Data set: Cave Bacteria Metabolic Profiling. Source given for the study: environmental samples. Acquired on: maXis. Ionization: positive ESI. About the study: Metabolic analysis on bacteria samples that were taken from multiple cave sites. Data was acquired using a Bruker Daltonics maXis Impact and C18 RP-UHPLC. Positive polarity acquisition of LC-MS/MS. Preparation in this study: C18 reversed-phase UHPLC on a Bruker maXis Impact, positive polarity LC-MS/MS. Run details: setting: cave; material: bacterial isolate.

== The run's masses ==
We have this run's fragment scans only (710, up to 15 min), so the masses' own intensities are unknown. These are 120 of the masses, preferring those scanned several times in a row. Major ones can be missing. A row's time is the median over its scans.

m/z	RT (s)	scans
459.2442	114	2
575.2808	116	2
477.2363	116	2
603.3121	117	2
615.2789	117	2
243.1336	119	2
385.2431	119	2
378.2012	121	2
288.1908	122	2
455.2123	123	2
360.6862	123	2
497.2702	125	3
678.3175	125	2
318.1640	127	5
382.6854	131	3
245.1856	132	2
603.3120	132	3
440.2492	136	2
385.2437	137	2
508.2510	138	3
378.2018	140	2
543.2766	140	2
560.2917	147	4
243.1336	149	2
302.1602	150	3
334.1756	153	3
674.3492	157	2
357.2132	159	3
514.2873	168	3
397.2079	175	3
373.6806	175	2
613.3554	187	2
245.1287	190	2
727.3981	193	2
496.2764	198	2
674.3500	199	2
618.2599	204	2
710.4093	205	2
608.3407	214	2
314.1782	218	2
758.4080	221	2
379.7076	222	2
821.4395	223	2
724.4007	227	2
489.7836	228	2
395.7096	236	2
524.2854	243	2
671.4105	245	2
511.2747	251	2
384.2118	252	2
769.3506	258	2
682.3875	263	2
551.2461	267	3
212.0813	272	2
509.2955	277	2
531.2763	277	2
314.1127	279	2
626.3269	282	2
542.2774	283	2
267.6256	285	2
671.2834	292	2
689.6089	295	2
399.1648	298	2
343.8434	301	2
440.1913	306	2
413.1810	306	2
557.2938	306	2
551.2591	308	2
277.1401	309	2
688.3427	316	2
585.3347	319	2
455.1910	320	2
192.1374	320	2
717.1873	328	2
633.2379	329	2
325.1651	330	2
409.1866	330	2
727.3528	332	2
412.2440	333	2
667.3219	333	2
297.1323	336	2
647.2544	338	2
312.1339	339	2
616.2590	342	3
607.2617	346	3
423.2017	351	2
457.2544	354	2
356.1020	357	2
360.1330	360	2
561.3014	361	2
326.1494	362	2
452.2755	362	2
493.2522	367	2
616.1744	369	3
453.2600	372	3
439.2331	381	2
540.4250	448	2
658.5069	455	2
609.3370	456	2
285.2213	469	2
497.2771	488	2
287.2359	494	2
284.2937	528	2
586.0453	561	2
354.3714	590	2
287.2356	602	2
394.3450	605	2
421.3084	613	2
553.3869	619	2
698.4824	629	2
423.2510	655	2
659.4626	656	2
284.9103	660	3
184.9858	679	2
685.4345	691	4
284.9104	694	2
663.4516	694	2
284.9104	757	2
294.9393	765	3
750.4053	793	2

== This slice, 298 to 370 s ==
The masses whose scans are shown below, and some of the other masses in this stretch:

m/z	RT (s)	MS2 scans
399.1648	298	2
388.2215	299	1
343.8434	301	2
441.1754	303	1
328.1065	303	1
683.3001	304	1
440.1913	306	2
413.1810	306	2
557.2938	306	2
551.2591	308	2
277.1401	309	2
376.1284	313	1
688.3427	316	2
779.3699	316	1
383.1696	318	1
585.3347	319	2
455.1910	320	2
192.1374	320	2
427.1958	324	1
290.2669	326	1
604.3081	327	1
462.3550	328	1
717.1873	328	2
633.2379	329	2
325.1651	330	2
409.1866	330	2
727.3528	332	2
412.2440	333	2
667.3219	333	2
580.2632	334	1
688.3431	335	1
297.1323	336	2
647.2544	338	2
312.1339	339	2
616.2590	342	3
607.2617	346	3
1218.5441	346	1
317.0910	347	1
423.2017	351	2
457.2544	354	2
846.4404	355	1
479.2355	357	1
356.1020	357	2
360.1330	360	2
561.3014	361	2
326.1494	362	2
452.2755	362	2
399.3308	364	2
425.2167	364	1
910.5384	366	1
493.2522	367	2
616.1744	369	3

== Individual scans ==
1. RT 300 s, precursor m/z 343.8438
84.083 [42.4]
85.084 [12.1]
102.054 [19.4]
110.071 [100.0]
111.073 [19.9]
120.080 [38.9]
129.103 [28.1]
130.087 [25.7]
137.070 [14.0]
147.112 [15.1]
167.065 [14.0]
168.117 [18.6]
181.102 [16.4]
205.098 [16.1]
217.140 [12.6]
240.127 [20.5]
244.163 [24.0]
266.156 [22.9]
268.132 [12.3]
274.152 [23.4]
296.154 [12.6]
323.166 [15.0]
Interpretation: Fragments with one fitting formula: 102.054 C4H8NO2+.

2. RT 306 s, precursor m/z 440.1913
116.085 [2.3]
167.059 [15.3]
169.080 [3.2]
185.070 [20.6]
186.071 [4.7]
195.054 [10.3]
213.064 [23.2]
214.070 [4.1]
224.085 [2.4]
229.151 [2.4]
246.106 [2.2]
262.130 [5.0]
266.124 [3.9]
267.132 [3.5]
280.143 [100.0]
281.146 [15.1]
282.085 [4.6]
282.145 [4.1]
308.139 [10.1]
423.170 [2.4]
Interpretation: C22H26N5O5+; most likely C22H25N5O5 as [M+H]+. No structure assigned. (p = 0.77).
Structure candidates for C22H25N5O5 [M+H]+, most likely first:
  CC(C)CC(NC(=O)c1cc2c(cn1)[nH]c1ccccc12)C(=O)NC(CC(N)=O)C(=O)O (in silico) 0.18
  not listed 0.82
Peak assignments:
  282.145 = C13H20N3O4+
  262.130 = C12H16N5O2+
  185.070 = C11H9N2O+
  167.059 = C11H7N2+

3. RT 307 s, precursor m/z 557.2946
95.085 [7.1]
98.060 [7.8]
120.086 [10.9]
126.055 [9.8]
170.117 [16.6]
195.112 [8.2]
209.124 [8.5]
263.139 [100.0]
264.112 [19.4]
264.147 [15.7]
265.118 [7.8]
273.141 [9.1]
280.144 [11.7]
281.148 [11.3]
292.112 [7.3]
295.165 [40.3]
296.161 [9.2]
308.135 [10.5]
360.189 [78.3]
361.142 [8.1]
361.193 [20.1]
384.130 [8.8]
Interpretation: No annotation.

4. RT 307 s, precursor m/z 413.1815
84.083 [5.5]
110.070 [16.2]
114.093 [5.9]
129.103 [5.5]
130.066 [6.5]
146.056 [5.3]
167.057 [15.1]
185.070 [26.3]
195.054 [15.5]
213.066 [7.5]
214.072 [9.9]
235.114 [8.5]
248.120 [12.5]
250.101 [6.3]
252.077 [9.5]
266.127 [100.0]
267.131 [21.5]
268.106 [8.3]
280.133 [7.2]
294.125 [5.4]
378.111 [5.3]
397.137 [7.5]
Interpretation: Tentatively CC(C)C(NC(=O)c1cc2c(cn1)[nH]c1ccccc12)C(=O)NC(C(=O)O)C(C)O or a related isomer (C21H24N4O5, [M+H]+). (p = 0.70).
Peak assignments:
  294.125 = C17H16N3O2+
  280.133 = C18H18NO2+
  252.077 = C14H10N3O2+
  250.101 = C15H12N3O+
  248.120 = C16H14N3+
  235.114 = C17H15O+
  214.072 = C9H12NO5+
  213.066 = C12H9N2O2+
  195.054 = C12H7N2O+
  185.070 = C11H9N2O+
  167.057 = C6H7N4O2+
  146.056 = C4H8N3O3+
  130.066 = C9H8N+
  129.103 = C6H13N2O+
  114.093 = C6H12NO+
  110.070 = C5H8N3+
  84.083 = C5H10N+

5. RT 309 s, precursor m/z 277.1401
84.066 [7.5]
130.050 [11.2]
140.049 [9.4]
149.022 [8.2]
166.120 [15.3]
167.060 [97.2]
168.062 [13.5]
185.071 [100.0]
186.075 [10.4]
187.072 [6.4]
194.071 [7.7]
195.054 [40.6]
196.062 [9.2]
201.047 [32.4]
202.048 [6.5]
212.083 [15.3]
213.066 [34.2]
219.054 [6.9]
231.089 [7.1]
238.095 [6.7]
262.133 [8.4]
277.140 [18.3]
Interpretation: Tentative composition C14H22NaO4+. This ion alone may not settle the call. Some main peaks are unassigned, so the spectrum may be mixed.

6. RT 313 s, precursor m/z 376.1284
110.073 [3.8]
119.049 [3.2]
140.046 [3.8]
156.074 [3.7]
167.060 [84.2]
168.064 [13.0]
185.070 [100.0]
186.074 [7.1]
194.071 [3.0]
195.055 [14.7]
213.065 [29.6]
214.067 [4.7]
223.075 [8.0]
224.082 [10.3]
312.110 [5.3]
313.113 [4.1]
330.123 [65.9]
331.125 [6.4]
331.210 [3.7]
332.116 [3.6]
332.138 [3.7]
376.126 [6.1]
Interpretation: C21H18N3O4+; most likely C21H17N3O4 as [M+H]+. No structure assigned. (p = 0.97).
Structure candidates for C21H17N3O4 [M+H]+, most likely first:
  O=C(NC(Cc1ccc(O)cc1)C(=O)O)c1cc2c(cn1)[nH]c1ccccc12 0.17
  O=C(NC(Cc1ccc(O)cc1)C(=O)O)c1nccc2c1[nH]c1ccccc12 (in silico) 0.16
  not listed 0.67
Peak assignments:
  376.126 = precursor
  330.123 = C20H16N3O2+
  224.082 = C13H10N3O+
  223.075 = C15H11O2+
  213.065 = C12H9N2O2+
  195.055 = C12H7N2O+
  185.070 = C11H9N2O+
  167.060 = C11H7N2+

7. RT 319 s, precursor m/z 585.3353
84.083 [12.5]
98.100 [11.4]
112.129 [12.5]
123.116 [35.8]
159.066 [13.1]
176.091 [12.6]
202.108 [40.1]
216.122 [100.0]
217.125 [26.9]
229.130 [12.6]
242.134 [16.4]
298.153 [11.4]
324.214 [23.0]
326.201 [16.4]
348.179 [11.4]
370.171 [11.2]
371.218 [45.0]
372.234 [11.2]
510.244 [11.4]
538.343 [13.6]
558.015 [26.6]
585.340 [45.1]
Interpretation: Fragments with one fitting formula: 84.083 C5H10N+.

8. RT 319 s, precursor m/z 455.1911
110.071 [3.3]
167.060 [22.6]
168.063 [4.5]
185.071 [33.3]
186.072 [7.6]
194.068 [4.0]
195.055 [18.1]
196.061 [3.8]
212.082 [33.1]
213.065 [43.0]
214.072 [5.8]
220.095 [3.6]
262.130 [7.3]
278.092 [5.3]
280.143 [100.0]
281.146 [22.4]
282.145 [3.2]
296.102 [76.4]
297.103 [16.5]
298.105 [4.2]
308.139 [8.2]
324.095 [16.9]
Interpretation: Tentative composition C23H27N4O6+. (p = 0.53).
Peak assignments:
  324.095 = C17H14N3O4+
  308.139 = C18H18N3O2+
  296.102 = C16H14N3O3+
  280.143 = C17H18N3O+
  278.092 = C16H12N3O2+
  262.130 = C11H20NO6+
  214.072 = C9H12NO5+
  213.065 = C12H9N2O2+
  212.082 = C12H10N3O+
  195.055 = C12H7N2O+
  185.071 = C11H9N2O+
  167.060 = C11H7N2+

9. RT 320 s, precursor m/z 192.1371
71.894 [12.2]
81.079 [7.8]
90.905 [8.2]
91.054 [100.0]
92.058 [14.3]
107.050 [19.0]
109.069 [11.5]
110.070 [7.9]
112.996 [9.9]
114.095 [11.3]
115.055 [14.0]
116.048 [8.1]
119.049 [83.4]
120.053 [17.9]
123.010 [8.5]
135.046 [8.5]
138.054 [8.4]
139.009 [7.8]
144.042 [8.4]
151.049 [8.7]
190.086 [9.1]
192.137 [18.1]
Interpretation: Composition C12H18NO+; not identified further. (p = 0.98).
Peak assignments:
  192.137 = precursor
  119.049 = C8H7O+
  115.055 = C9H7+
  107.050 = C7H7O+
  91.054 = C7H7+

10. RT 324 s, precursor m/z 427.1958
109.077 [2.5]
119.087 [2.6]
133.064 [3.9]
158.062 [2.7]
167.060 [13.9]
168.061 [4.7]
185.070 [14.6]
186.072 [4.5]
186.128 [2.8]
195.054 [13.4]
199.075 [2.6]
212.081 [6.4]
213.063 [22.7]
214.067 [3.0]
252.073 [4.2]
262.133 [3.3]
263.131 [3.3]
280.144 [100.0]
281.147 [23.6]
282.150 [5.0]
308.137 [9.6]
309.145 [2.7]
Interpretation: C22H27N4O5+; most likely C22H26N4O5 as [M+H]+. No structure assigned. (p = 0.93). Likely class: Carboxylic acids and derivatives.
Peak assignments:
  280.144 = C17H18N3O+
  212.081 = C12H10N3O+
  195.054 = C12H7N2O+
  185.070 = C11H9N2O+
  167.060 = C11H7N2+

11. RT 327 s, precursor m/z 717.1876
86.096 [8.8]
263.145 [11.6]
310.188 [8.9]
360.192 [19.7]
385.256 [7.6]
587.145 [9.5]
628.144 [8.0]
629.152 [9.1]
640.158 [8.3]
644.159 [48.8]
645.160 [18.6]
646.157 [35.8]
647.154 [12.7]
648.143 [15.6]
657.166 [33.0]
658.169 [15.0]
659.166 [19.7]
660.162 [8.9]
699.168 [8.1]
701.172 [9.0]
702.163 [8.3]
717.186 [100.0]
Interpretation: Neutral losses: C2H4O2 to 657.166. Fragments with one fitting formula: 86.096 C5H12N+.

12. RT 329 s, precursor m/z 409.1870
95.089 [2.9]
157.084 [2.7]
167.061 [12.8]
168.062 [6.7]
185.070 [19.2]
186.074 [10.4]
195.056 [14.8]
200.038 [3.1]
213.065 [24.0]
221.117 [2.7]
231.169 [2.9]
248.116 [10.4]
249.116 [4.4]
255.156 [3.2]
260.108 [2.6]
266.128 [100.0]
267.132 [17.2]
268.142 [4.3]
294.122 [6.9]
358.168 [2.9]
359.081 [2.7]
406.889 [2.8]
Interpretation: Tentatively CC(C)C(NC(=O)c1cc2c(cn1)[nH]c1ccccc12)C(=O)N1CCCC1C(=O)O or a related isomer (C22H24N4O4, [M+H]+). (p = 0.60).
Peak assignments:
  294.122 = C17H16N3O2+
  266.128 = C16H16N3O+
  249.116 = C15H13N4+
  213.065 = C12H9N2O2+
  195.056 = C12H7N2O+
  185.070 = C11H9N2O+
  167.061 = C11H7N2+

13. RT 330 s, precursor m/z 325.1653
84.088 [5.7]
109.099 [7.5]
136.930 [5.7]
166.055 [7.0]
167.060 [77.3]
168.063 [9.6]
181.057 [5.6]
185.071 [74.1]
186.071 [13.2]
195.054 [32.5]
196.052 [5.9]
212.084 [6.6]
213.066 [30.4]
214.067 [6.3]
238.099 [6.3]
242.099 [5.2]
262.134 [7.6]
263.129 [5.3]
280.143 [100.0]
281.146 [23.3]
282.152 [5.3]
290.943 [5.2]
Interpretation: C18H21N4O2+; most likely C18H20N4O2 as [M+H]+. No structure assigned. (p = 0.81).
Peak assignments:
  280.143 = C17H18N3O+
  263.129 = C16H15N4+
  262.134 = C17H16N3+
  238.099 = C14H12N3O+
  213.066 = C12H9N2O2+
  196.052 = C11H6N3O+
  195.054 = C12H7N2O+
  185.071 = C11H9N2O+
  167.060 = C11H7N2+

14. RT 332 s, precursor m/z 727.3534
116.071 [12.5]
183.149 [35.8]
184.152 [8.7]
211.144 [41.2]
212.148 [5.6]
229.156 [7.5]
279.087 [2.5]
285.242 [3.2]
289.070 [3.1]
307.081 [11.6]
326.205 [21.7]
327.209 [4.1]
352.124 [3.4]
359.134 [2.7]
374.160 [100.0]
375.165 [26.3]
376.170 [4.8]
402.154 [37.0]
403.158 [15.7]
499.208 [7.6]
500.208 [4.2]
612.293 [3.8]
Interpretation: Fragments with one fitting formula: 116.071 C5H10NO2+.

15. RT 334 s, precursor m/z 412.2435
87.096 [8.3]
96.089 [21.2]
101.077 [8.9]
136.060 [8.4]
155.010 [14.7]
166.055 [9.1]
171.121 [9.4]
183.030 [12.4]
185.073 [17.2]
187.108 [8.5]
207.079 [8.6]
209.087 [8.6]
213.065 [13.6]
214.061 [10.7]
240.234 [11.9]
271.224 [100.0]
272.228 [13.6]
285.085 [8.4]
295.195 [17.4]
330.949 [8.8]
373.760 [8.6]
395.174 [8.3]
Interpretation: Level 3: LPE 13:0 | C18H38NO7P | [M+H]+. The spectrum gives chain length, not branching or attachment site.
Peak assignments:
  271.224 = C16H31O3+
  240.234 = C15H30NO+
  214.061 = C9H13NO3P+
  213.065 = C10H14O3P+
  155.010 = C3H8O5P+
  136.060 = C4H10NO4+

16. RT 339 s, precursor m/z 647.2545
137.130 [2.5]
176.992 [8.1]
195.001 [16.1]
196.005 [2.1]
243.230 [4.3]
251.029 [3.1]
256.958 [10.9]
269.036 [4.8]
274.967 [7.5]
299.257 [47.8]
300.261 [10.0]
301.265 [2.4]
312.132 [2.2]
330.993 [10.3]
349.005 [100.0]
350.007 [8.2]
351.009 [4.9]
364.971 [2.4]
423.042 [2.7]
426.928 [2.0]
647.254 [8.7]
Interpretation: C24H50NaO14P2+; most likely C24H50O14P2 as [M+Na]+. No structure assigned.

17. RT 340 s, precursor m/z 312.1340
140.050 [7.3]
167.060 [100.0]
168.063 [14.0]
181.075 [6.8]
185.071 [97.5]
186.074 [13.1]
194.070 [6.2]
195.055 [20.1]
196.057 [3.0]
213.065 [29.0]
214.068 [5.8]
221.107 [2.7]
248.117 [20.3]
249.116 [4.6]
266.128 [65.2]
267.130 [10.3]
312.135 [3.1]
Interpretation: [M+H]+ of C17H17N3O3; best candidate, uncertain: CC(C)C(NC(=O)c1cc2c(cn1)[nH]c1ccccc12)C(=O)O. (p = 0.58).
Structure candidates for C17H17N3O3 [M+H]+, most likely first:
  CC(C)C(NC(=O)c1cc2c(cn1)[nH]c1ccccc12)C(=O)O 0.58
  CC(C)C(NC(=O)c1nccc2c1[nH]c1ccccc12)C(=O)O (in silico) 0.05
  not listed 0.37
Peak assignments:
  312.135 = precursor
  266.128 = C16H16N3O+
  248.117 = C16H14N3+
  213.065 = C12H9N2O2+
  195.055 = C12H7N2O+
  194.070 = C12H8N3+
  185.071 = C11H9N2O+
  181.075 = C12H9N2+
  167.060 = C11H7N2+
  140.050 = C10H6N+

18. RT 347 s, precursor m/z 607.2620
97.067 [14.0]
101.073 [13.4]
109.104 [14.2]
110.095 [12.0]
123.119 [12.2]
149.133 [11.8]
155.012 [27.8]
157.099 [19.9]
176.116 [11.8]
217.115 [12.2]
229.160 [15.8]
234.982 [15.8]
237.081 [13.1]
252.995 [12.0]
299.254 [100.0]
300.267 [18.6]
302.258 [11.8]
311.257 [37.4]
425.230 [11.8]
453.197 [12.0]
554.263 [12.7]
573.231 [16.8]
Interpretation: Fragments with one fitting formula: 123.119 C9H15+, 97.067 C6H9O+.

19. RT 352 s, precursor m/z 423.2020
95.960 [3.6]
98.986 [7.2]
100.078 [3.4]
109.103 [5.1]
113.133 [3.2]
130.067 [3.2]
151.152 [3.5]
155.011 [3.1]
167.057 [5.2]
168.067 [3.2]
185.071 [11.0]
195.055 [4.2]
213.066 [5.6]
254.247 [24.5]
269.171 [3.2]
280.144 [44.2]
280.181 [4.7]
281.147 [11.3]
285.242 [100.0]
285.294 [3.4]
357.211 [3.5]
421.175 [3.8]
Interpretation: Composition C23H27N4O4+; not identified further. A better scan would help confirm this. Some main peaks are unassigned, so the spectrum may be mixed.

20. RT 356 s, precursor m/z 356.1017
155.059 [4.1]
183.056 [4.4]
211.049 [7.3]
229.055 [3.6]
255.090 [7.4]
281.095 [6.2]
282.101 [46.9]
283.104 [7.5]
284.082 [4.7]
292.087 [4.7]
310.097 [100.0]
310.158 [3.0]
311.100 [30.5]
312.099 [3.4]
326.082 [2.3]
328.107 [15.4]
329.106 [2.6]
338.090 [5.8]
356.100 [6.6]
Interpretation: C21H14N3O3+; most likely C21H13N3O3 as [M+H]+. No structure assigned. (p = 0.98).
Structure candidates for C21H13N3O3 [M+H]+, most likely first:
  Pityriacitrin B, O=C(O)c1cc2c([nH]c3ccccc32)c(C(=O)c2c[nH]c3ccccc23)n1 0.43
  O=C(O)c1cc2c([nH]c3ccccc32)c(=O)c(-c2c[nH]c3ccccc23)n1 0.10
  not listed 0.47
Peak assignments:
  356.100 = precursor
  338.090 = C21H12N3O2+
  328.107 = C20H14N3O2+
  310.097 = C20H12N3O+
  284.082 = C18H10N3O+
  282.101 = C19H12N3+
  255.090 = C18H11N2+
  211.049 = C12H7N2O2+
  183.056 = C11H7N2O+
  155.059 = C10H7N2+

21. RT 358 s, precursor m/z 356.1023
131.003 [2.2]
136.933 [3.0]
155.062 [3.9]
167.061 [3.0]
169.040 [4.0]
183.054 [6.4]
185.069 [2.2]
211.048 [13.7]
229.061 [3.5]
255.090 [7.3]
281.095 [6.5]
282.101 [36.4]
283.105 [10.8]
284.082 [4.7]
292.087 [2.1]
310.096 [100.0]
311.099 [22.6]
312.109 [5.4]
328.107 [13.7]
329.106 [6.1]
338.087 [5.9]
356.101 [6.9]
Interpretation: Tentatively Pityriacitrin B, O=C(O)c1cc2c([nH]c3ccccc32)c(C(=O)c2c[nH]c3ccccc23)n1 or a related isomer (C21H13N3O3, [M+H]+). (p = 0.51).
Structure candidates for C21H13N3O3 [M+H]+, most likely first:
  Pityriacitrin B, O=C(O)c1cc2c([nH]c3ccccc32)c(C(=O)c2c[nH]c3ccccc23)n1 0.43
  O=C(O)c1cc2c([nH]c3ccccc32)c(=O)c(-c2c[nH]c3ccccc23)n1 0.10
  not listed 0.47
Peak assignments:
  356.101 = precursor
  328.107 = C20H14N3O2+
  310.096 = C20H12N3O+
  284.082 = C18H10N3O+
  282.101 = C19H12N3+
  255.090 = C18H11N2+
  183.054 = C11H7N2O+

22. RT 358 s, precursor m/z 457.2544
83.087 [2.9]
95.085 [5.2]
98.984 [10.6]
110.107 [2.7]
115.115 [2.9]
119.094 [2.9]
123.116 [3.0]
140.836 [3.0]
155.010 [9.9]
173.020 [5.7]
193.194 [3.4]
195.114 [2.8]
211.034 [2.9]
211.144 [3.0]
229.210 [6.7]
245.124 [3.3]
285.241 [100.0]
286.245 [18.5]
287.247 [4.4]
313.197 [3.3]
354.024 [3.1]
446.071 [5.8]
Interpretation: Tentatively the lipid LPG 14:0 (C20H41O9P, [M+H]+). (p = 0.64).
Peak assignments:
  285.241 = C17H33O3+
  173.020 = C3H10O6P+
  155.010 = C3H8O5P+
  98.984 = H4O4P+
  95.085 = C7H11+

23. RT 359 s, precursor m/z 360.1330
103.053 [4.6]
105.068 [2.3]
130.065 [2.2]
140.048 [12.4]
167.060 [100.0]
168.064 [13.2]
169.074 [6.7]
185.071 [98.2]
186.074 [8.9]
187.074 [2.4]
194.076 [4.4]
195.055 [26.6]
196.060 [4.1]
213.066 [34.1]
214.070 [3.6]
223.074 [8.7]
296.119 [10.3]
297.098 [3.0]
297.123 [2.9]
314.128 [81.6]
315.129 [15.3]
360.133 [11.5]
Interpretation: [M+H]+ of C21H17N3O3, probably O=C(NC(Cc1ccccc1)C(=O)O)c1nccc2c1[nH]c1ccccc12. (p = 0.73). Likely class: Carboxylic acids and derivatives.
Structure candidates for C21H17N3O3 [M+H]+, most likely first:
  O=C(NC(Cc1ccccc1)C(=O)O)c1nccc2c1[nH]c1ccccc12 0.73
  O=C(NC(Cc1ccccc1)C(=O)O)c1cc2c(cn1)[nH]c1ccccc12 0.06
  not listed 0.21
Peak assignments:
  360.133 = precursor
  314.128 = C20H16N3O+
  296.119 = C20H14N3+
  213.066 = C12H9N2O2+
  195.055 = C12H7N2O+
  185.071 = C11H9N2O+
  167.060 = C11H7N2+
  140.048 = C10H6N+
  103.053 = C8H7+

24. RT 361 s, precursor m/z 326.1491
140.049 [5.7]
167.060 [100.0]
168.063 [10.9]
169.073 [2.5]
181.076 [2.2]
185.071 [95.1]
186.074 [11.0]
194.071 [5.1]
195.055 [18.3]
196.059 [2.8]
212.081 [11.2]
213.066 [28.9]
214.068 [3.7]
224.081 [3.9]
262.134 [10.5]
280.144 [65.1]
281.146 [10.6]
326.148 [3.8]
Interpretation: C18H20N3O3+; most likely C18H19N3O3 as [M+H]+. No structure assigned. (p = 1.00).
Structure candidates for C18H19N3O3 [M+H]+, most likely first:
  CCC(C)C(NC(=O)c1cc2c(cn1)[nH]c1ccccc12)C(=O)O 0.12
  CCC(C)C(NC(=O)c1nccc2c1[nH]c1ccccc12)C(=O)O (in silico) 0.09
  CC(C)CC(NC(=O)c1cc2c(cn1)[nH]c1ccccc12)C(=O)O 0.05
  not listed 0.74
Peak assignments:
  326.148 = precursor
  280.144 = C17H18N3O+
  262.134 = C17H16N3+
  213.066 = C12H9N2O2+
  212.081 = C12H10N3O+
  195.055 = C12H7N2O+
  194.071 = C12H8N3+
  185.071 = C11H9N2O+
  167.060 = C11H7N2+
  140.049 = C10H6N+

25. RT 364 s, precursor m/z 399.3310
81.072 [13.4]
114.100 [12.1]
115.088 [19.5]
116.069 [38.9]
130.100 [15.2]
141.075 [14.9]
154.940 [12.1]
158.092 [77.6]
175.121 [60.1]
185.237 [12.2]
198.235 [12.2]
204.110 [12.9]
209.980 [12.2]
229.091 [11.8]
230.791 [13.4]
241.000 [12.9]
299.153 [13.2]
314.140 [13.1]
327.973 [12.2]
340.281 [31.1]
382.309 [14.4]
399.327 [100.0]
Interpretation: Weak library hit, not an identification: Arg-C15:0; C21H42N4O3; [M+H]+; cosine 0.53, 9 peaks. Formula candidates: C21H43N4O3+ 0.12. Fragments with one fitting formula: 116.069 C5H10NO2+, 115.088 C5H11N2O+, 81.072 C6H9+.

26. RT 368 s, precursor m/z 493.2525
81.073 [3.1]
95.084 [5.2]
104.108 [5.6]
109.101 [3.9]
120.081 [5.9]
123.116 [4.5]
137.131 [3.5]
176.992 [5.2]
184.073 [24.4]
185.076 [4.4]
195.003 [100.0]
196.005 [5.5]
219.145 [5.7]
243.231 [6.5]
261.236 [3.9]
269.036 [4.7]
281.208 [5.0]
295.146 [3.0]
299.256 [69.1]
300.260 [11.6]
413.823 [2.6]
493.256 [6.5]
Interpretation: Probably LPG 15:0, C21H43O9P, as [M+Na]+. (p = 0.88).
Peak assignments:
  493.256 = precursor
  299.256 = C18H35O3+
  281.208 = C15H30NaO3+
  243.231 = C15H31O2+
  195.003 = C3H9NaO6P+
  176.992 = C3H7NaO5P+

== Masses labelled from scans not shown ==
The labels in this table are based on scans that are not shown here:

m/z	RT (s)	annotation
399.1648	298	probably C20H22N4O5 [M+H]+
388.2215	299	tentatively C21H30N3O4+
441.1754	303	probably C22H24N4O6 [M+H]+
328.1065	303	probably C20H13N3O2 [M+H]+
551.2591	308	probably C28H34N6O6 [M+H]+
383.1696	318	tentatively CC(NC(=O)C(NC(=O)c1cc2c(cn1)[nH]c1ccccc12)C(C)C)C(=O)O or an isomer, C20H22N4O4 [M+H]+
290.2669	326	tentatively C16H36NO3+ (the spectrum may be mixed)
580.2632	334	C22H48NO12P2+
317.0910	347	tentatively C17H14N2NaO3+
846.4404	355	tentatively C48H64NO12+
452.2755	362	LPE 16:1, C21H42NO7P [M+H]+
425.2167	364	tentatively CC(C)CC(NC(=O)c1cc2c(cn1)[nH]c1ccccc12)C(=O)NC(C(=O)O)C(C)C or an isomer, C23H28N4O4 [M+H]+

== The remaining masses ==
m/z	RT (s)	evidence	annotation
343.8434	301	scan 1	unassigned
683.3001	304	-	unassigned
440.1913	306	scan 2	probably C22H25N5O5 [M+H]+
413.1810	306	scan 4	tentatively CC(C)C(NC(=O)c1cc2c(cn1)[nH]c1ccccc12)C(=O)NC(C(=O)O)C(C)O or an isomer, C21H24N4O5 [M+H]+
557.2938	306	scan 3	unassigned
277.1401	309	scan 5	tentatively C14H22NaO4+ (the spectrum may be mixed)
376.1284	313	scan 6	probably C21H17N3O4 [M+H]+
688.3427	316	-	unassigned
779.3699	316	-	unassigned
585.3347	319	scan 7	unassigned
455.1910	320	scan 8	tentatively C23H27N4O6+
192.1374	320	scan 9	C12H18NO+
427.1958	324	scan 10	probably C22H26N4O5 [M+H]+
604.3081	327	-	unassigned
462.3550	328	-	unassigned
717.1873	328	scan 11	unassigned
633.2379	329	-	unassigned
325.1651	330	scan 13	probably C18H20N4O2 [M+H]+
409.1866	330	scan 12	tentatively CC(C)C(NC(=O)c1cc2c(cn1)[nH]c1ccccc12)C(=O)N1CCCC1C(=O)O or an isomer, C22H24N4O4 [M+H]+
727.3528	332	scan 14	unassigned
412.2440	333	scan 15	LPE 13:0, C18H38NO7P [M+H]+
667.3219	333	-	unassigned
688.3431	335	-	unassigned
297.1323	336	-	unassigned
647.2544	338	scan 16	probably C24H50O14P2 [M+Na]+
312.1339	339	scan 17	tentatively CC(C)C(NC(=O)c1cc2c(cn1)[nH]c1ccccc12)C(=O)O, C17H17N3O3 [M+H]+
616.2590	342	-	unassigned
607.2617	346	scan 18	unassigned
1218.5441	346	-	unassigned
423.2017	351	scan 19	probably C23H27N4O4+ (the spectrum may be mixed)
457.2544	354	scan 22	tentatively LPG 14:0, C20H41O9P [M+H]+
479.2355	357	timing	probably [M+Na]+ of the molecule that gives 457.2544 (tentatively LPG 14:0)
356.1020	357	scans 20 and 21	tentatively Pityriacitrin B or an isomer, C21H13N3O3 [M+H]+
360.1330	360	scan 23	likely O=C(NC(Cc1ccccc1)C(=O)O)c1nccc2c1[nH]c1ccccc12, C21H17N3O3 [M+H]+
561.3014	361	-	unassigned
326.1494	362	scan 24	probably C18H19N3O3 [M+H]+
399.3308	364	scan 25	unassigned
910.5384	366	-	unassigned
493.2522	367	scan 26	likely LPG 15:0, C21H43O9P [M+Na]+
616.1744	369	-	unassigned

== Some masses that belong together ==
- At 354 s, 2 masses probably come from one molecule, tentatively LPG 14:0 (C20H41O9P): 457.2544 [M+H]+ and 479.2355 [M+Na]+.